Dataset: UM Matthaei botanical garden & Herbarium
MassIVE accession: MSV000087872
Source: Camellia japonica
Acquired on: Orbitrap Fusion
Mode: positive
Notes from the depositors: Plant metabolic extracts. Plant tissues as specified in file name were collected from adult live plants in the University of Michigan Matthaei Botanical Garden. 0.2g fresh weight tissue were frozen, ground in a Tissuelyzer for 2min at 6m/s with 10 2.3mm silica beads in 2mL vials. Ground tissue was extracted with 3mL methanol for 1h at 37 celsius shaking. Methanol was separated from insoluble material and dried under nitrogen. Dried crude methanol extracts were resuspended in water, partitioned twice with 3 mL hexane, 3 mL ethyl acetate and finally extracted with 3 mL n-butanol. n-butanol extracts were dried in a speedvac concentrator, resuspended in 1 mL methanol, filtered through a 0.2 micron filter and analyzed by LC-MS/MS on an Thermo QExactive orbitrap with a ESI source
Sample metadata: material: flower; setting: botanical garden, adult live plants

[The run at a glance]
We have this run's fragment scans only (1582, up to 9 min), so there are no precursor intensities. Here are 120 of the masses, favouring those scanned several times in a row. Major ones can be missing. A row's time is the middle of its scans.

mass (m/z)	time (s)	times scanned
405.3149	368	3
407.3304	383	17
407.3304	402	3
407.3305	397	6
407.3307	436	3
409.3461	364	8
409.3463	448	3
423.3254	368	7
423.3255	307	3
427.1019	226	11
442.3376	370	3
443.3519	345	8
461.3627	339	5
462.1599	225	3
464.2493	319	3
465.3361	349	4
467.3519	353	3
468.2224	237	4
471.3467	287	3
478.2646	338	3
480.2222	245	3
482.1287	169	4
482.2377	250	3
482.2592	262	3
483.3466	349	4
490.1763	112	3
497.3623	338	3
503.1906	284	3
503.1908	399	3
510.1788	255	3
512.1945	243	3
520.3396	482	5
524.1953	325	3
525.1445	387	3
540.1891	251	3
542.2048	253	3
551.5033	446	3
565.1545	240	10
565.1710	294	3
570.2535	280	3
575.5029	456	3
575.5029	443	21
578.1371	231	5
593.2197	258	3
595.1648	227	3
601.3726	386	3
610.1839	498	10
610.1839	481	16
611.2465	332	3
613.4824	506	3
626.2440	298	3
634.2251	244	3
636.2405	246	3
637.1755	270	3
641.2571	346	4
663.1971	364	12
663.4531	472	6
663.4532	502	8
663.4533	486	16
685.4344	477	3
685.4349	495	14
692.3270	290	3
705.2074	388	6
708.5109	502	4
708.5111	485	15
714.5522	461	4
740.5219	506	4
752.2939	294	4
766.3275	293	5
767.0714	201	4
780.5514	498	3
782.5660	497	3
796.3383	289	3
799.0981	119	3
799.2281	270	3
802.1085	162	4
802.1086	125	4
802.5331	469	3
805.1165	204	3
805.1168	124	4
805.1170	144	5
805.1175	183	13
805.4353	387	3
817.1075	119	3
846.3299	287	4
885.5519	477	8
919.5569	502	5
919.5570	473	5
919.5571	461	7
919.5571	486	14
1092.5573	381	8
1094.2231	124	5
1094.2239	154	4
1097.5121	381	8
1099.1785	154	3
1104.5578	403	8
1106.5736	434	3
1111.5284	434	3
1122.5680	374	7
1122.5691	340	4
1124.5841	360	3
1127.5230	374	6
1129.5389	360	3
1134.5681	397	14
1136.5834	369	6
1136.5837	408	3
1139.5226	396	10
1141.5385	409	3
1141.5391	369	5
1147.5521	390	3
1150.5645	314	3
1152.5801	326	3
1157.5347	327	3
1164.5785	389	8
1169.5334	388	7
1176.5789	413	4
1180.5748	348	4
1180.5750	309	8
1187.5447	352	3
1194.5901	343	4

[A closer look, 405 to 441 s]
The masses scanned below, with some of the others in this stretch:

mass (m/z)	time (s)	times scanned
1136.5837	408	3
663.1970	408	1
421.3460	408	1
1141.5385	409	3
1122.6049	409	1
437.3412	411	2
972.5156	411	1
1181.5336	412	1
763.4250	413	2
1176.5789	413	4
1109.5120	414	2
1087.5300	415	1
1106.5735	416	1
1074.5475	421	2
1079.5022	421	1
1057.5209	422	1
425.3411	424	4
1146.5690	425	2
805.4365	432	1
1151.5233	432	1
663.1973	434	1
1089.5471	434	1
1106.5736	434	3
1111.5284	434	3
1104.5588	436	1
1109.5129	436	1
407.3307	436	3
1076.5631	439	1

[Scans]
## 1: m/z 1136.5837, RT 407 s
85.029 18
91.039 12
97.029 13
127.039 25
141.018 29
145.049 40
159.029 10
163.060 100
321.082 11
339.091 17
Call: Tentatively Calendulaglycoside A, CC1(C)CCC2(C(=O)OC3OC(CO)C(O)C(O)C3O)CCC3(C)C(=CCC4C5(C)CCC(OC6OC(C(=O)O)C(O)C(OC7OC(CO)C(O)C(O)C7O)C6OC6OC(CO)C(O)C(O)C6O)C(C)(C)C5CCC43C)C2C1 or a related isomer (C54H86O24, [M+NH4]+).
Peak formulas, by exact mass: 85.029: C4H5O2+; 91.039: C3H7O3+; 97.029: C5H5O2+; 127.039: C6H7O3+; 141.018: C6H5O4+; 145.049: C6H9O4+; 159.029: C6H7O5+; 163.060: C6H11O5+; 321.082: C12H17O10+
Structure candidates for C54H86O24 [M+NH4]+, most likely first: Calendulaglycoside A, CC1(C)CCC2(C(=O)OC3OC(CO)C(O)C(O)C3O)CCC3(C)C(=CCC4C5(C)CCC(OC6OC(C(=O)O)C(O)C(OC7OC(CO)C(O)C(O)C7O)C6OC6OC(CO)C(O)C(O)C6O)C(C)(C)C5CCC43C)C2C1 10%; CC1(C)CCC2(C(=O)OC3OC(CO)C(O)C(O)C3O)CCC3(C)C(=CCC4C5(C)CCC(OC6OC(C(=O)O)C(OC7OC(CO)C(O)C(O)C7O)C(OC7OC(CO)C(O)C(O)C7O)C6O)C(C)(C)C5CCC43C)C2C1 10%; CC1(C)CCC2(CO)C(=O)CC3(C)C(=CCC4C5(C)CCC(OC6OC(C(=O)O)C(O)C(OC7OC(CO)C(O)C(O)C7OC7OC(CO)C(O)C(O)C7O)C6OC6OC(CO)C(O)C(O)C6O)C(C)(C)C5CCC43C)C2C1 10%; Sandrosaponin IX, CC1(C)CCC2(C(=O)OC3OC(CO)C(O)C(O)C3O)CCC3(C)C(=CCC4C5(C)CCC(OC6OC(C(=O)O)C(O)C(O)C6OC6OC(CO)C(O)C(O)C6OC6OC(CO)C(O)C(O)C6O)C(C)(C)C5CCC43C)C2C1 10%; other 60%

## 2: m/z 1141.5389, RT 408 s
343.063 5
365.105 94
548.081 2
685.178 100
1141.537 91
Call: Comes out with scan 1, and the two masses fit one molecule, C54H86O24, as [M+NH4]+ there and [M+Na]+ here. From this scan alone: Tentatively CC1(C)CCC2(CO)C(=O)CC3(C)C(=CCC4C5(C)CCC(OC6OC(C(=O)O)C(O)C(OC7OC(CO)C(O)C(O)C7OC7OC(CO)C(O)C(O)C7O)C6OC6OC(CO)C(O)C(O)C6O)C(C)(C)C5CCC43C)C2C1 or a related isomer (C54H86O24, [M+Na]+).
Peak formulas, by exact mass: 343.063: C12H16NaO10+; 365.105: C12H22NaO11+; 685.178: C24H38NaO21+; 1141.537: C54H86NaO24+ (precursor)

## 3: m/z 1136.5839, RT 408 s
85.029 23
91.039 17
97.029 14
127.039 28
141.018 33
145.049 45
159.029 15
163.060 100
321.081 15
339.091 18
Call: Tentatively Calendulaglycoside A, CC1(C)CCC2(C(=O)OC3OC(CO)C(O)C(O)C3O)CCC3(C)C(=CCC4C5(C)CCC(OC6OC(C(=O)O)C(O)C(OC7OC(CO)C(O)C(O)C7O)C6OC6OC(CO)C(O)C(O)C6O)C(C)(C)C5CCC43C)C2C1 or a related isomer (C54H86O24, [M+NH4]+).
Peak formulas, by exact mass: 85.029: C4H5O2+; 91.039: C3H7O3+; 97.029: C5H5O2+; 127.039: C6H7O3+; 141.018: C6H5O4+; 145.049: C6H9O4+; 159.029: C6H7O5+; 163.060: C6H11O5+; 339.091: C12H19O11+
Structure candidates for C54H86O24 [M+NH4]+, most likely first: Calendulaglycoside A, CC1(C)CCC2(C(=O)OC3OC(CO)C(O)C(O)C3O)CCC3(C)C(=CCC4C5(C)CCC(OC6OC(C(=O)O)C(O)C(OC7OC(CO)C(O)C(O)C7O)C6OC6OC(CO)C(O)C(O)C6O)C(C)(C)C5CCC43C)C2C1 10%; CC1(C)CCC2(C(=O)OC3OC(CO)C(O)C(O)C3O)CCC3(C)C(=CCC4C5(C)CCC(OC6OC(C(=O)O)C(OC7OC(CO)C(O)C(O)C7O)C(OC7OC(CO)C(O)C(O)C7O)C6O)C(C)(C)C5CCC43C)C2C1 10%; CC1(C)CCC2(CO)C(=O)CC3(C)C(=CCC4C5(C)CCC(OC6OC(C(=O)O)C(O)C(OC7OC(CO)C(O)C(O)C7OC7OC(CO)C(O)C(O)C7O)C6OC6OC(CO)C(O)C(O)C6O)C(C)(C)C5CCC43C)C2C1 10%; Sandrosaponin IX, CC1(C)CCC2(C(=O)OC3OC(CO)C(O)C(O)C3O)CCC3(C)C(=CCC4C5(C)CCC(OC6OC(C(=O)O)C(O)C(O)C6OC6OC(CO)C(O)C(O)C6OC6OC(CO)C(O)C(O)C6O)C(C)(C)C5CCC43C)C2C1 10%; other 60%

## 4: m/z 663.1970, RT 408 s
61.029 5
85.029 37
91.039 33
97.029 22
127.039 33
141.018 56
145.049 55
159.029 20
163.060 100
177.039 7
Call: The ion is C24H39O21+.
Peak formulas, by exact mass: 61.029: C2H5O2+; 85.029: C4H5O2+; 91.039: C3H7O3+; 97.029: C5H5O2+; 127.039: C6H7O3+; 141.018: C6H5O4+; 145.049: C6H9O4+; 159.029: C6H7O5+; 163.060: C6H11O5+; 177.039: C6H9O6+

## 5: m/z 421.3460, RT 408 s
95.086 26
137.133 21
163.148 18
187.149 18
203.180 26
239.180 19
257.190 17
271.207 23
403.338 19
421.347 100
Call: The ion is C30H45O+.
Peak formulas, by exact mass: 95.086: C7H11+; 137.133: C10H17+; 163.148: C12H19+; 187.149: C14H19+; 203.180: C15H23+; 239.180: C18H23+; 257.190: C18H25O+; 271.207: C19H27O+; 421.347: C30H45O+ (precursor)

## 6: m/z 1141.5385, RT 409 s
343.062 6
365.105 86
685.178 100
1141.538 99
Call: Appears at about the same time as scan 1, and together they fit one molecule, C54H86O24, as [M+NH4]+ there and [M+Na]+ here. From this scan alone: Tentatively CC1(C)CCC2(CO)C(=O)CC3(C)C(=CCC4C5(C)CCC(OC6OC(C(=O)O)C(O)C(OC7OC(CO)C(O)C(O)C7OC7OC(CO)C(O)C(O)C7O)C6OC6OC(CO)C(O)C(O)C6O)C(C)(C)C5CCC43C)C2C1 or a related isomer (C54H86O24, [M+Na]+).
Peak formulas, by exact mass: 365.105: C12H22NaO11+; 685.178: C24H38NaO21+; 1141.538: C54H86NaO24+ (precursor)

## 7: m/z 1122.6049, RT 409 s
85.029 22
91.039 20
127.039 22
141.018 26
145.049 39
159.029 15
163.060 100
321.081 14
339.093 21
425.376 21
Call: C54H92NO23+; most likely C54H88O23 as [M+NH4]+. No structure assigned.
Peak formulas, by exact mass: 85.029: C4H5O2+; 91.039: C3H7O3+; 127.039: C6H7O3+; 141.018: C6H5O4+; 145.049: C6H9O4+; 159.029: C6H7O5+; 163.060: C6H11O5+; 321.081: C12H17O10+; 339.093: C12H19O11+; 425.376: C30H49O+
Structure candidates for C54H88O23 [M+NH4]+, most likely first: CC1(C)CCC2(CO)CCC3(C)C(=CCC4C5(C)CCC(OC6OC(C(=O)O)C(O)C(OC7OC(CO)C(O)C(O)C7OC7OC(CO)C(O)C(O)C7O)C6OC6OC(CO)C(O)C(O)C6O)C(C)(C)C5CCC43C)C2C1 (in silico) 7%; Calenduloside D, CC1(C)CCC2(C(=O)OC3OC(CO)C(O)C(O)C3O)CCC3(C)C(=CCC4C5(C)CCC(OC6OC(CO)C(O)C(OC7OC(CO)C(O)C(O)C7O)C6OC6OC(CO)C(O)C(O)C6O)C(C)(C)C5CCC43C)C2C1 7%; other 86%

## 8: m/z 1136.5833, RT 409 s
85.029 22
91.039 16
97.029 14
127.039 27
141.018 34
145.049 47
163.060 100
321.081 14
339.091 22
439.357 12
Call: Tentatively Calendulaglycoside A, CC1(C)CCC2(C(=O)OC3OC(CO)C(O)C(O)C3O)CCC3(C)C(=CCC4C5(C)CCC(OC6OC(C(=O)O)C(O)C(OC7OC(CO)C(O)C(O)C7O)C6OC6OC(CO)C(O)C(O)C6O)C(C)(C)C5CCC43C)C2C1 or a related isomer (C54H86O24, [M+NH4]+).
Peak formulas, by exact mass: 85.029: C4H5O2+; 91.039: C3H7O3+; 97.029: C5H5O2+; 127.039: C6H7O3+; 141.018: C6H5O4+; 145.049: C6H9O4+; 163.060: C6H11O5+; 321.081: C12H17O10+; 439.357: C30H47O2+
Structure candidates for C54H86O24 [M+NH4]+, most likely first: Calendulaglycoside A, CC1(C)CCC2(C(=O)OC3OC(CO)C(O)C(O)C3O)CCC3(C)C(=CCC4C5(C)CCC(OC6OC(C(=O)O)C(O)C(OC7OC(CO)C(O)C(O)C7O)C6OC6OC(CO)C(O)C(O)C6O)C(C)(C)C5CCC43C)C2C1 10%; CC1(C)CCC2(C(=O)OC3OC(CO)C(O)C(O)C3O)CCC3(C)C(=CCC4C5(C)CCC(OC6OC(C(=O)O)C(OC7OC(CO)C(O)C(O)C7O)C(OC7OC(CO)C(O)C(O)C7O)C6O)C(C)(C)C5CCC43C)C2C1 10%; CC1(C)CCC2(CO)C(=O)CC3(C)C(=CCC4C5(C)CCC(OC6OC(C(=O)O)C(O)C(OC7OC(CO)C(O)C(O)C7OC7OC(CO)C(O)C(O)C7O)C6OC6OC(CO)C(O)C(O)C6O)C(C)(C)C5CCC43C)C2C1 10%; Sandrosaponin IX, CC1(C)CCC2(C(=O)OC3OC(CO)C(O)C(O)C3O)CCC3(C)C(=CCC4C5(C)CCC(OC6OC(C(=O)O)C(O)C(O)C6OC6OC(CO)C(O)C(O)C6OC6OC(CO)C(O)C(O)C6O)C(C)(C)C5CCC43C)C2C1 10%; other 60%

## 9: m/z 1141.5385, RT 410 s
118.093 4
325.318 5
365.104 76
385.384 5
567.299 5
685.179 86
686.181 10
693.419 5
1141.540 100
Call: Comes out with scan 1, and the two masses fit one molecule, C54H86O24, as [M+NH4]+ there and [M+Na]+ here. So this ion is probably C54H86NaO24+.
Peak formulas, by exact mass: 365.104: C12H22NaO11+; 385.384: C28H49+; 685.179: C24H38NaO21+; 1141.540: C54H86NaO24+ (precursor)
Structure candidates for C54H86O24 [M+Na]+, most likely first: Camellioside F, CC1(C)CCC2(C=O)C(O)CC3(C)C(=CCC4C5(C)CCC(OC6OC(C(=O)O)C(O)C(OC7OC(CO)C(O)C(O)C7OC7OC(CO)C(O)C(O)C7O)C6OC6OC(CO)C(O)C(O)C6O)C(C)(C)C5CCC43C)C2C1 17%; CC1(C)CCC2(C(=O)OC3OC(COC4OC(CO)C(O)C(O)C4O)C(O)C(O)C3O)CCC3(C)C(=CCC4C5(C)CCC(OC6OC(C(=O)O)C(O)C(O)C6OC6OC(CO)C(O)C(O)C6O)C(C)(C)C5CCC43C)C2C1 4%; CC1OC(OC2C(CO)OC(OCC3OC(OC(=O)C45CCC(C)(C)CC4C4=CCC6C7(C)CCC(OC8OC(C(=O)O)C(O)C(O)C8O)C(C)(CO)C7CCC6(C)C4(C)CC5)C(O)C(O)C3O)C(O)C2O)C(O)C(O)C1O 3%; other 76%

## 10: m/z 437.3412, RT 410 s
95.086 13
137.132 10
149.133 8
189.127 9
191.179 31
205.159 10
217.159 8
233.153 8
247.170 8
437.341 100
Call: The ion is C30H45O2+.
Peak formulas, by exact mass: 95.086: C7H11+; 137.132: C10H17+; 149.133: C11H17+; 189.127: C13H17O+; 191.179: C14H23+; 205.159: C14H21O+; 217.159: C15H21O+; 233.153: C15H21O2+; 247.170: C16H23O2+; 437.341: C30H45O2+ (precursor)

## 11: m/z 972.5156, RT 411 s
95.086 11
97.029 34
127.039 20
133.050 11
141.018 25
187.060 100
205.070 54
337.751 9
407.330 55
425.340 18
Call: Best ion formula, uncertain: C48H78NO19+.
Peak formulas, by exact mass: 95.086: C7H11+; 97.029: C5H5O2+; 127.039: C6H7O3+; 133.050: C5H9O4+; 141.018: C6H5O4+; 187.060: C8H11O5+; 205.070: C8H13O6+; 407.330: C29H43O+; 425.340: C29H45O2+

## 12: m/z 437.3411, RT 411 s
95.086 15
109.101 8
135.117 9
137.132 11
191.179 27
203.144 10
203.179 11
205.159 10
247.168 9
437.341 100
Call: The ion is C30H45O2+.
Peak formulas, by exact mass: 95.086: C7H11+; 109.101: C8H13+; 135.117: C10H15+; 137.132: C10H17+; 191.179: C14H23+; 203.144: C14H19O+; 203.179: C15H23+; 205.159: C14H21O+; 437.341: C30H45O2+ (precursor)
Structure candidates for C30H46O3 [M+H-H2O]+, most likely first: CC(C)C1=C2C3CCC4C5(C)CCC(O)C(C)(C)C5CCC4(C)C3(C)CCC2(C=O)CC1=O 19%; CC(C)C1=C2C(CC1=O)C(C=O)CC1(C)C2CCC2C3(C)CCC(O)C(C)(C)C3CCC21C 5%; CC(C)C1=C2C(CCC3(C)C2CCC2C4(C)CCC(O)C(C)(C)C4CCC23C)C(C=O)C1=O 4%; CC(C)C1=C2C3CCC4C5(C)CCC(O)C(C)(C)C5CCC4(C)C3(C)CCC2(C)C(=O)C1=O 4%; other 68%

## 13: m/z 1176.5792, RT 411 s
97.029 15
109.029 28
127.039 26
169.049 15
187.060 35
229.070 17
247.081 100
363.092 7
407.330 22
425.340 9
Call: By mass alone: 127.039 C6H7O3+, 109.029 C6H5O2+, 97.029 C5H5O2+. Formula: undetermined. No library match.

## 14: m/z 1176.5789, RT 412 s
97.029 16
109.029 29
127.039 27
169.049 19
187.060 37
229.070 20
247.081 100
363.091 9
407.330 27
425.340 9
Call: By mass alone: 127.039 C6H7O3+, 109.029 C6H5O2+, 97.029 C5H5O2+. Formula: undetermined. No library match.

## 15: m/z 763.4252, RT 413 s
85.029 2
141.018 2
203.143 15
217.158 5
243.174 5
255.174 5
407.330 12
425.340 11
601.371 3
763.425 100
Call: Best ion formula, uncertain: C41H63O13+.
Peak formulas, by exact mass: 85.029: C4H5O2+; 141.018: C6H5O4+; 203.143: C14H19O+; 217.158: C15H21O+; 243.174: C17H23O+; 255.174: C18H23O+; 407.330: C29H43O+; 425.340: C29H45O2+; 763.425: C41H63O13+ (precursor)

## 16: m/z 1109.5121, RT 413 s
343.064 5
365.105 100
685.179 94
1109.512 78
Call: Best ion formula, uncertain: C53H82NaO23+. Likely class: Prenol lipids.
Peak formulas, by exact mass: 343.064: C12H16NaO10+; 365.105: C12H22NaO11+; 685.179: C24H38NaO21+; 1109.512: C53H82NaO23+ (precursor)
Structure candidates for C53H82O23 [M+Na]+, most likely first: CC1(C)CCC2=C(C1)C1=CCC3C4(C)CCC(OC5OC(C(=O)O)C(O)C(OC6OC(CO)C(O)C(O)C6OC6OC(CO)C(O)C(O)C6O)C5OC5OC(CO)C(O)C(O)C5O)C(C)(C)C4CCC3(C)C1(C)CC2=O 13%; other 87%

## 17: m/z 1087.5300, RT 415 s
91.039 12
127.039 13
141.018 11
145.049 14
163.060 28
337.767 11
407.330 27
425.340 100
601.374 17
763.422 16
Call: Tentatively CC1(C)CCC2=C(C1)C1=CCC3C4(C)CCC(OC5OC(C(=O)O)C(O)C(OC6OC(CO)C(O)C(O)C6OC6OC(CO)C(O)C(O)C6O)C5OC5OC(CO)C(O)C(O)C5O)C(C)(C)C4CCC3(C)C1(C)CC2=O or a related isomer (C53H82O23, [M+H]+).
Peak formulas, by exact mass: 91.039: C3H7O3+; 127.039: C6H7O3+; 141.018: C6H5O4+; 145.049: C6H9O4+; 163.060: C6H11O5+; 407.330: C29H43O+; 425.340: C29H45O2+; 601.374: C35H53O8+
Structure candidates, most likely first: CC1(C)CCC2=C(C1)C1=CCC3C4(C)CCC(OC5OC(C(=O)O)C(O)C(OC6OC(CO)C(O)C(O)C6OC6OC(CO)C(O)C(O)C6O)C5OC5OC(CO)C(O)C(O)C5O)C(C)(C)C4CCC3(C)C1(C)CC2=O as [M+H]+ 21%; Camellidin II, CC1(C)CCC2C(=O)CC3(C)C(=CCC4C5(C)CCC(OC6OC(C(=O)O)C(O)C(OC7OC(CO)C(O)C(O)C7OC7OC(CO)C(O)C(O)C7O)C6OC6OC(CO)C(O)C(O)C6O)C(C)(C)C5CCC43C)C2(O)C1 as [M+H-H2O]+ 7%; Camellioside a, CC1(C)CCC2(O)C(=O)CC3(C)C(=CCC4C5(C)CCC(OC6OC(C(=O)O)C(O)C(OC7OC(CO)C(O)C(O)C7OC7OC(CO)C(O)C(O)C7O)C6OC6OC(CO)C(O)C(O)C6O)C(C)(C)C5CCC43C)C2C1 as [M+H-H2O]+ 3%; other 69%

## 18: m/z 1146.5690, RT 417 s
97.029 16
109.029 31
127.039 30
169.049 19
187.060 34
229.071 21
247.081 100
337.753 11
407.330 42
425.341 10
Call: C55H88NO24+; most likely C55H84O24 as [M+NH4]+. No structure assigned. A better scan would help confirm this.
Peak formulas, by exact mass: 97.029: C5H5O2+; 109.029: C6H5O2+; 127.039: C6H7O3+; 169.049: C8H9O4+; 187.060: C8H11O5+; 229.071: C10H13O6+; 247.081: C10H15O7+; 407.330: C29H43O+; 425.341: C29H45O2+

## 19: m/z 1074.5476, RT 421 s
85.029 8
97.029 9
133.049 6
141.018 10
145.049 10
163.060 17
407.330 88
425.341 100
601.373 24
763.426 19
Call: C52H84NO22+; most likely C52H80O22 as [M+NH4]+. No structure assigned.
Peak formulas, by exact mass: 85.029: C4H5O2+; 97.029: C5H5O2+; 133.049: C5H9O4+; 141.018: C6H5O4+; 145.049: C6H9O4+; 163.060: C6H11O5+; 407.330: C29H43O+; 425.341: C29H45O2+; 601.373: C35H53O8+; 763.426: C41H63O13+

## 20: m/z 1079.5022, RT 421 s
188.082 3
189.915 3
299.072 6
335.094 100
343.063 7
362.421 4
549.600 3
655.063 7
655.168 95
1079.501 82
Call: Appears at about the same time as scan 19, and the two masses fit one molecule, C52H80O22, as [M+NH4]+ there and [M+Na]+ here. So this ion is probably C52H80NaO22+.
Peak formulas, by exact mass: 335.094: C11H20NaO10+; 343.063: C12H16NaO10+; 655.168: C23H36NaO20+; 1079.501: C52H80NaO22+ (precursor)

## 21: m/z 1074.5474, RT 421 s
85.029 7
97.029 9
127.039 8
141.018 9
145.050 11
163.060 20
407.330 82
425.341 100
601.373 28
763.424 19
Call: C52H84NO22+; most likely C52H80O22 as [M+NH4]+. No structure assigned.
Peak formulas, by exact mass: 85.029: C4H5O2+; 97.029: C5H5O2+; 127.039: C6H7O3+; 141.018: C6H5O4+; 145.050: C6H9O4+; 163.060: C6H11O5+; 407.330: C29H43O+; 425.341: C29H45O2+; 601.373: C35H53O8+; 763.424: C41H63O13+

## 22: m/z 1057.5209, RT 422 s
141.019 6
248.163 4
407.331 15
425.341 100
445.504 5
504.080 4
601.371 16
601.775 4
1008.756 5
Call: Appears at about the same time as scan 19, and the two masses fit one molecule, C52H80O22, as [M+NH4]+ there and [M+H]+ here. So this ion is probably C52H81O22+.
Peak formulas, by exact mass: 141.019: C6H5O4+; 407.331: C29H43O+; 425.341: C29H45O2+
Structure candidates for C52H82O23 [M+H-H2O]+, most likely first: CC1(C)CCC2(O)C(=O)CC3(C)C(=CCC4C5(C)CCC(OC6OC(C(=O)O)C(O)C(OC7OC(CO)C(O)C(O)C7OC7OCC(O)C(O)C7O)C6OC6OC(CO)C(O)C(O)C6O)C(C)(C)C5CCC43C)C2C1 18%; other 82%

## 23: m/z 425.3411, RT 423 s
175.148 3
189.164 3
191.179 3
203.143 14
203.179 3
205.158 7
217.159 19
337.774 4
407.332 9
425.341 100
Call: The ion is C29H45O2+.
Peak formulas, by exact mass: 175.148: C13H19+; 189.164: C14H21+; 191.179: C14H23+; 203.143: C14H19O+; 203.179: C15H23+; 205.158: C14H21O+; 217.159: C15H21O+; 407.332: C29H43O+ (loss of H2O); 425.341: C29H45O2+ (precursor)

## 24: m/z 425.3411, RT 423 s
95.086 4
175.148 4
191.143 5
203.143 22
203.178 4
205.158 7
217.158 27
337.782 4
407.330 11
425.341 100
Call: The ion is C29H45O2+.
Peak formulas, by exact mass: 95.086: C7H11+; 175.148: C13H19+; 191.143: C13H19O+; 203.143: C14H19O+; 217.158: C15H21O+; 407.330: C29H43O+ (loss of H2O); 425.341: C29H45O2+ (precursor)

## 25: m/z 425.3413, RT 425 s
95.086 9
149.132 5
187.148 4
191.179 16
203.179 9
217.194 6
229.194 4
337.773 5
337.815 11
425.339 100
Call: The ion is C29H45O2+.
Peak formulas, by exact mass: 95.086: C7H11+; 149.132: C11H17+; 187.148: C14H19+; 191.179: C14H23+; 203.179: C15H23+; 229.194: C17H25+; 425.339: C29H45O2+ (precursor)
Structure candidates, most likely first: CC1CCCC2(C(=O)O)CCC3(C)C(=CCC4C5(C)CCC(O)C(C)(C)C5CCC43C)C12 as [M+H-H2O]+ 10%; CC1(C)C=C2C3=CCC4C5(C)CCC(O)C(C)(C)C5CCC4(C)C3(C)CC(=O)C2CC1 as [M+H]+ 5%; CC1CCC2(C(=O)O)CCC3(C)C(=CCC4C3CCC3C(C)(C)C(O)CCC43C)C2C1C as [M+H-H2O]+ 3%; other 82%

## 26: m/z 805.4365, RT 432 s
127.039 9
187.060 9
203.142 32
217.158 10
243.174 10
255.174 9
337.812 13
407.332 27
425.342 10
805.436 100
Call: By mass alone: 127.039 C6H7O3+. Formula: undetermined. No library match.

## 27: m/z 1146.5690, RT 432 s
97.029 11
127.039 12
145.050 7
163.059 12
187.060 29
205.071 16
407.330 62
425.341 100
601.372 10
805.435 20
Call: C55H88NO24+; most likely C55H84O24 as [M+NH4]+. No structure assigned. Likely class: Prenol lipids. A better scan would help confirm this.
Peak formulas, by exact mass: 97.029: C5H5O2+; 127.039: C6H7O3+; 145.050: C6H9O4+; 163.059: C6H11O5+; 187.060: C8H11O5+; 205.071: C8H13O6+; 407.330: C29H43O+; 425.341: C29H45O2+; 805.435: C43H65O14+

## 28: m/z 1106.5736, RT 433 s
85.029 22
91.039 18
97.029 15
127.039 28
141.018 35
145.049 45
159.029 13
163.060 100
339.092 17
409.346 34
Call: C53H88NO23+; most likely C53H84O23 as [M+NH4]+. No structure assigned.
Peak formulas, by exact mass: 85.029: C4H5O2+; 91.039: C3H7O3+; 97.029: C5H5O2+; 127.039: C6H7O3+; 141.018: C6H5O4+; 145.049: C6H9O4+; 159.029: C6H7O5+; 163.060: C6H11O5+; 339.092: C12H19O11+; 409.346: C29H45O+
Structure candidates for C53H84O23 [M+NH4]+, most likely first: Pseudo-ginsenoside-RI3, CC1(C)CCC2(C(=O)OC3OCC(O)C(O)C3O)CCC3(C)C(=CCC4C5(C)CCC(OC6OC(COC7OC(C(=O)O)C(O)C(O)C7OC7OC(CO)C(O)C(O)C7O)C(O)C(O)C6O)C(C)(C)C5CCC43C)C2C1 7%; Stipuleanoside r2, CC1(C)CCC2(C(=O)OC3OC(CO)C(O)C(O)C3O)CCC3(C)C(=CCC4C5(C)CCC(OC6OC(C(=O)O)C(OC7OC(CO)C(O)C7O)C(OC7OC(CO)C(O)C(O)C7O)C6O)C(C)(C)C5CCC43C)C2C1 3%; other 90%

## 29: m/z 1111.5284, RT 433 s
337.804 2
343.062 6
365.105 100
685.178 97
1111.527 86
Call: Appears at about the same time as scan 28, and the two masses fit one molecule, C53H84O23, as [M+NH4]+ there and [M+Na]+ here. So this ion is probably C53H84NaO23+.
Peak formulas, by exact mass: 365.105: C12H22NaO11+; 685.178: C24H38NaO21+; 1111.527: C53H84NaO23+ (precursor)
Structure candidates for C53H84O23 [M+Na]+, most likely first: Kalopanax-Saponin F, CC1(C)CCC2(C(=O)OC3OC(CO)C(O)C(O)C3O)CCC3(C)C(=CCC4C5(C)CCC(OC6OC(C(=O)O)C(O)C(OC7OC(CO)C(O)C(O)C7O)C6OC6OCC(O)C(O)C6O)C(C)(C)C5CCC43C)C2C1 6%; Stipuleanoside r2, CC1(C)CCC2(C(=O)OC3OC(CO)C(O)C(O)C3O)CCC3(C)C(=CCC4C5(C)CCC(OC6OC(C(=O)O)C(OC7OC(CO)C(O)C7O)C(OC7OC(CO)C(O)C(O)C7O)C6O)C(C)(C)C5CCC43C)C2C1 5%; CC1(C)CCC2(C(=O)OC3OC(CO)C(O)C(O)C3O)CCC3(C)C(=CCC4C5(C)CCC(OC6OC(C(=O)O)C(O)C(OC7OCC(O)C(O)C7O)C6OC6OC(CO)C(O)C(O)C6O)C(C)(C)C5CCC43C)C2C1 4%; other 85%

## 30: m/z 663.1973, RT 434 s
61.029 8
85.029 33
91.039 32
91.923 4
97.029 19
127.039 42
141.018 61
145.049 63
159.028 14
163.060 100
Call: The ion is C24H39O21+. Likely class: Organooxygen compounds.
Peak formulas, by exact mass: 61.029: C2H5O2+; 85.029: C4H5O2+; 91.039: C3H7O3+; 97.029: C5H5O2+; 127.039: C6H7O3+; 141.018: C6H5O4+; 145.049: C6H9O4+; 159.028: C6H7O5+; 163.060: C6H11O5+

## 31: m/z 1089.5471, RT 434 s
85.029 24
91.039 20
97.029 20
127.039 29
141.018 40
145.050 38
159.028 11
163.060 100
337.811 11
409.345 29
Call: Appears at about the same time as scan 28, and the two masses fit one molecule, C53H84O23, as [M+NH4]+ there and [M+H]+ here. That would make the ion C53H85O23+.
Peak formulas, by exact mass: 85.029: C4H5O2+; 91.039: C3H7O3+; 97.029: C5H5O2+; 127.039: C6H7O3+; 141.018: C6H5O4+; 145.050: C6H9O4+; 159.028: C6H7O5+; 163.060: C6H11O5+; 409.345: C29H45O+
Structure candidates for C53H84O23 [M+H]+, most likely first: Pseudo-ginsenoside-RI3, CC1(C)CCC2(C(=O)OC3OCC(O)C(O)C3O)CCC3(C)C(=CCC4C5(C)CCC(OC6OC(COC7OC(C(=O)O)C(O)C(O)C7OC7OC(CO)C(O)C(O)C7O)C(O)C(O)C6O)C(C)(C)C5CCC43C)C2C1 23%; Kalopanax-Saponin F, CC1(C)CCC2(C(=O)OC3OC(CO)C(O)C(O)C3O)CCC3(C)C(=CCC4C5(C)CCC(OC6OC(C(=O)O)C(O)C(OC7OC(CO)C(O)C(O)C7O)C6OC6OCC(O)C(O)C6O)C(C)(C)C5CCC43C)C2C1 10%; CC1(C)CCC2(C(=O)OC3OC(CO)C(O)C(O)C3O)CCC3(C)C(=CCC4C5(C)CCC(OC6OC(C(=O)O)C(OC7OCC(O)C(O)C7O)C(OC7OC(CO)C(O)C(O)C7O)C6O)C(C)(C)C5CCC43C)C2C1 8%; CC1(C)CCC2(C(=O)OC3OC(CO)C(O)C(O)C3O)CCC3(C)C(=CCC4C5(C)CCC(OC6OC(C(=O)O)C(O)C(O)C6OC6OC(CO)C(O)C(O)C6OC6OCC(O)C(O)C6O)C(C)(C)C5CCC43C)C2C1 7%; other 52%

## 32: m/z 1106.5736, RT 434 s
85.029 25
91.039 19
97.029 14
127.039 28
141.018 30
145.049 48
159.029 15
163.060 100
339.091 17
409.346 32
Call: C53H88NO23+; most likely C53H84O23 as [M+NH4]+. No structure assigned.
Peak formulas, by exact mass: 85.029: C4H5O2+; 91.039: C3H7O3+; 97.029: C5H5O2+; 127.039: C6H7O3+; 141.018: C6H5O4+; 145.049: C6H9O4+; 159.029: C6H7O5+; 163.060: C6H11O5+; 339.091: C12H19O11+; 409.346: C29H45O+
Structure candidates for C53H84O23 [M+NH4]+, most likely first: Pseudo-ginsenoside-RI3, CC1(C)CCC2(C(=O)OC3OCC(O)C(O)C3O)CCC3(C)C(=CCC4C5(C)CCC(OC6OC(COC7OC(C(=O)O)C(O)C(O)C7OC7OC(CO)C(O)C(O)C7O)C(O)C(O)C6O)C(C)(C)C5CCC43C)C2C1 7%; Stipuleanoside r2, CC1(C)CCC2(C(=O)OC3OC(CO)C(O)C(O)C3O)CCC3(C)C(=CCC4C5(C)CCC(OC6OC(C(=O)O)C(OC7OC(CO)C(O)C7O)C(OC7OC(CO)C(O)C(O)C7O)C6O)C(C)(C)C5CCC43C)C2C1 3%; other 90%

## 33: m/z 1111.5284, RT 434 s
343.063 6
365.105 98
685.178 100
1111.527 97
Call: Comes out with scan 28, and the two masses fit one molecule, C53H84O23, as [M+NH4]+ there and [M+Na]+ here. The ion is then C53H84NaO23+.
Peak formulas, by exact mass: 343.063: C12H16NaO10+; 365.105: C12H22NaO11+; 685.178: C24H38NaO21+; 1111.527: C53H84NaO23+ (precursor)
Structure candidates for C53H84O23 [M+Na]+, most likely first: Kalopanax-Saponin F, CC1(C)CCC2(C(=O)OC3OC(CO)C(O)C(O)C3O)CCC3(C)C(=CCC4C5(C)CCC(OC6OC(C(=O)O)C(O)C(OC7OC(CO)C(O)C(O)C7O)C6OC6OCC(O)C(O)C6O)C(C)(C)C5CCC43C)C2C1 6%; Stipuleanoside r2, CC1(C)CCC2(C(=O)OC3OC(CO)C(O)C(O)C3O)CCC3(C)C(=CCC4C5(C)CCC(OC6OC(C(=O)O)C(OC7OC(CO)C(O)C7O)C(OC7OC(CO)C(O)C(O)C7O)C6O)C(C)(C)C5CCC43C)C2C1 5%; CC1(C)CCC2(C(=O)OC3OC(CO)C(O)C(O)C3O)CCC3(C)C(=CCC4C5(C)CCC(OC6OC(C(=O)O)C(O)C(OC7OCC(O)C(O)C7O)C6OC6OC(CO)C(O)C(O)C6O)C(C)(C)C5CCC43C)C2C1 4%; other 85%

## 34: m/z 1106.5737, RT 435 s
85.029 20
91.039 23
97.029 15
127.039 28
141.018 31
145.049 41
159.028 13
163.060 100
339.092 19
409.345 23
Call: C53H88NO23+; most likely C53H84O23 as [M+NH4]+. No structure assigned.
Peak formulas, by exact mass: 85.029: C4H5O2+; 91.039: C3H7O3+; 97.029: C5H5O2+; 127.039: C6H7O3+; 141.018: C6H5O4+; 145.049: C6H9O4+; 159.028: C6H7O5+; 163.060: C6H11O5+; 339.092: C12H19O11+
Structure candidates for C53H84O23 [M+NH4]+, most likely first: Pseudo-ginsenoside-RI3, CC1(C)CCC2(C(=O)OC3OCC(O)C(O)C3O)CCC3(C)C(=CCC4C5(C)CCC(OC6OC(COC7OC(C(=O)O)C(O)C(O)C7OC7OC(CO)C(O)C(O)C7O)C(O)C(O)C6O)C(C)(C)C5CCC43C)C2C1 7%; Stipuleanoside r2, CC1(C)CCC2(C(=O)OC3OC(CO)C(O)C(O)C3O)CCC3(C)C(=CCC4C5(C)CCC(OC6OC(C(=O)O)C(OC7OC(CO)C(O)C7O)C(OC7OC(CO)C(O)C(O)C7O)C6O)C(C)(C)C5CCC43C)C2C1 3%; other 90%

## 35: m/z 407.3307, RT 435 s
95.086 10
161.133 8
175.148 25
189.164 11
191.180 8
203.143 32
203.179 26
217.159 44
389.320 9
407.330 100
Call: Best ion formula, uncertain: C29H43O+. Possibly formed in the source.
Peak formulas, by exact mass: 95.086: C7H11+; 161.133: C12H17+; 175.148: C13H19+; 189.164: C14H21+; 191.180: C14H23+; 203.143: C14H19O+; 203.179: C15H23+; 217.159: C15H21O+; 389.320: C29H41+ (loss of H2O); 407.330: C29H43O+ (precursor)

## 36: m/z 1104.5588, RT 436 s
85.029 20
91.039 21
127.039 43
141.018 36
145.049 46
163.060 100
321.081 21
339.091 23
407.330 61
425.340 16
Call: C53H86NO23+; most likely C53H82O23 as [M+NH4]+. No structure assigned.
Peak formulas, by exact mass: 85.029: C4H5O2+; 91.039: C3H7O3+; 127.039: C6H7O3+; 141.018: C6H5O4+; 145.049: C6H9O4+; 163.060: C6H11O5+; 321.081: C12H17O10+; 407.330: C29H43O+; 425.340: C29H45O2+
Structure candidates for C53H82O23 [M+NH4]+, most likely first: CC1(C)CCC2=C(C1)C1=CCC3C4(C)CCC(OC5OC(C(=O)O)C(O)C(OC6OC(CO)C(O)C(O)C6OC6OC(CO)C(O)C(O)C6O)C5OC5OC(CO)C(O)C(O)C5O)C(C)(C)C4CCC3(C)C1(C)CC2=O 21%; other 79%

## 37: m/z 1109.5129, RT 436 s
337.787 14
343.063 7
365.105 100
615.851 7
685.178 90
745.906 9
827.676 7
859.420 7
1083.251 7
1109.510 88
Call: Elutes with scan 36, and together they fit one molecule, C53H82O23, as [M+NH4]+ there and [M+Na]+ here. So this ion is probably C53H82NaO23+.
Peak formulas, by exact mass: 343.063: C12H16NaO10+; 365.105: C12H22NaO11+; 685.178: C24H38NaO21+; 859.420: C38H67O21+; 1109.510: C53H82NaO23+ (precursor)

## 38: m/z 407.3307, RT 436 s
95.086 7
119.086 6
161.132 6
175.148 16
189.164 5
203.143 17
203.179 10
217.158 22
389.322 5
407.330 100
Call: Best ion formula, uncertain: C29H43O+. Possibly formed in the source.
Peak formulas, by exact mass: 95.086: C7H11+; 119.086: C9H11+; 161.132: C12H17+; 175.148: C13H19+; 189.164: C14H21+; 203.143: C14H19O+; 203.179: C15H23+; 217.158: C15H21O+; 389.322: C29H41+ (loss of H2O); 407.330: C29H43O+ (precursor)

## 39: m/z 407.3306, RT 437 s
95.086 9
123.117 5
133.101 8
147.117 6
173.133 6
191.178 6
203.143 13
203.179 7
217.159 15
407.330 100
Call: Best ion formula, uncertain: C29H43O+. Possibly formed in the source.
Peak formulas, by exact mass: 95.086: C7H11+; 123.117: C9H15+; 133.101: C10H13+; 147.117: C11H15+; 173.133: C13H17+; 203.143: C14H19O+; 203.179: C15H23+; 217.159: C15H21O+; 407.330: C29H43O+ (precursor)

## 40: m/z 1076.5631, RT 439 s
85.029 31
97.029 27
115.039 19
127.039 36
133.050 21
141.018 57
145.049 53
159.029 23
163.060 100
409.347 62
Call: C52H86NO22+; most likely C52H82O22 as [M+NH4]+. No structure assigned. Likely class: Prenol lipids.
Peak formulas, by exact mass: 85.029: C4H5O2+; 97.029: C5H5O2+; 115.039: C5H7O3+; 127.039: C6H7O3+; 133.050: C5H9O4+; 141.018: C6H5O4+; 145.049: C6H9O4+; 159.029: C6H7O5+; 163.060: C6H11O5+; 409.347: C29H45O+

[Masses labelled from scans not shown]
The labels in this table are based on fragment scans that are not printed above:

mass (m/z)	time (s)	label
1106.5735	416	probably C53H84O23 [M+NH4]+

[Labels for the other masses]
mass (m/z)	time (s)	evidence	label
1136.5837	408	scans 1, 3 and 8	tentatively Calendulaglycoside A or an isomer, C54H86O24 [M+NH4]+
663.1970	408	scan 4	C24H39O21+
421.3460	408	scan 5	C30H45O+
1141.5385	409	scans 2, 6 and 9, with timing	tentatively CC1(C)CCC2(CO)C(=O)CC3(C)C(=CCC4C5(C)CCC(OC6OC(C(=O)O)C(O)C(OC7OC(CO)C(O)C(O)C7OC7OC(CO)C(O)C(O)C7O)C6OC6OC(CO)C(O)C(O)C6O)C(C)(C)C5CCC43C)C2C1 or an isomer, C54H86O24 [M+Na]+, though it may just be [M+Na]+ of the molecule that gives 1136.5837 (tentatively Calendulaglycoside A or an isomer)
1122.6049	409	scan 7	probably C54H88O23 [M+NH4]+
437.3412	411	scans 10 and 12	C30H45O2+
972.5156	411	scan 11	tentatively C48H78NO19+
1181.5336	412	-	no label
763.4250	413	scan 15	tentatively C41H63O13+
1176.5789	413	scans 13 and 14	no label
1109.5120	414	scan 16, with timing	probably [M+Na]+ of the molecule that gives 1087.5300 (C53H82O23)
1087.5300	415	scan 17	tentatively CC1(C)CCC2=C(C1)C1=CCC3C4(C)CCC(OC5OC(C(=O)O)C(O)C(OC6OC(CO)C(O)C(O)C6OC6OC(CO)C(O)C(O)C6O)C5OC5OC(CO)C(O)C(O)C5O)C(C)(C)C4CCC3(C)C1(C)CC2=O or an isomer, C53H82O23 [M+H]+
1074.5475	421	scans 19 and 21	probably C52H80O22 [M+NH4]+
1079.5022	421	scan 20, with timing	probably [M+Na]+ of the molecule that gives 1074.5475 (C52H80O22)
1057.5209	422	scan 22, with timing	probably [M+H]+ of the molecule that gives 1074.5475 (C52H80O22)
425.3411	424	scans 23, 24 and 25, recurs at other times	C29H45O2+ (perhaps background, or a peak's tail)
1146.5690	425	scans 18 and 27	probably C55H84O24 [M+NH4]+
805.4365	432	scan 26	no label
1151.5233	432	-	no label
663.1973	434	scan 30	C24H39O21+
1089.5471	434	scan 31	probably C53H84O23 [M+H]+
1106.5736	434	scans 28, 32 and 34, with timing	probably [M+NH4]+ of the molecule that gives 1089.5471 (C53H84O23)
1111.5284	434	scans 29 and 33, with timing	probably [M+Na]+ of the molecule that gives 1089.5471 (C53H84O23)
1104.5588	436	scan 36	probably C53H82O23 [M+NH4]+
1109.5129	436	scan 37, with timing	probably [M+Na]+ of the molecule that gives 1104.5588 (C53H82O23)
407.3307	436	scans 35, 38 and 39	tentatively C29H43O+
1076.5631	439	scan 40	probably C52H82O22 [M+NH4]+

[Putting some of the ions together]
- At 415 s, 2 masses probably come from one molecule, tentatively CC1(C)CCC2=C(C1)C1=CCC3C4(C)CCC(OC5OC(C(=O)O)C(O)C(OC6OC(CO)C(O)C(O)C6OC6OC(CO)C(O)C(O)C6O)C5OC5OC(CO)C(O)C(O)C5O)C(C)(C)C4CCC3(C)C1(C)CC2=O or an isomer (C53H82O23): 1087.5300 [M+H]+ and 1109.5120 [M+Na]+.
- At 421 s, 3 masses probably come from one molecule, C52H80O22: 1074.5475 [M+NH4]+, 1057.5209 [M+H]+ and 1079.5022 [M+Na]+.
- At 434 s, 3 masses probably come from one molecule, C53H84O23: 1089.5471 [M+H]+, 1111.5284 [M+Na]+ and 1106.5736 [M+NH4]+.
- At 436 s, 2 masses probably come from one molecule, C53H82O23: 1104.5588 [M+NH4]+ and 1109.5129 [M+Na]+.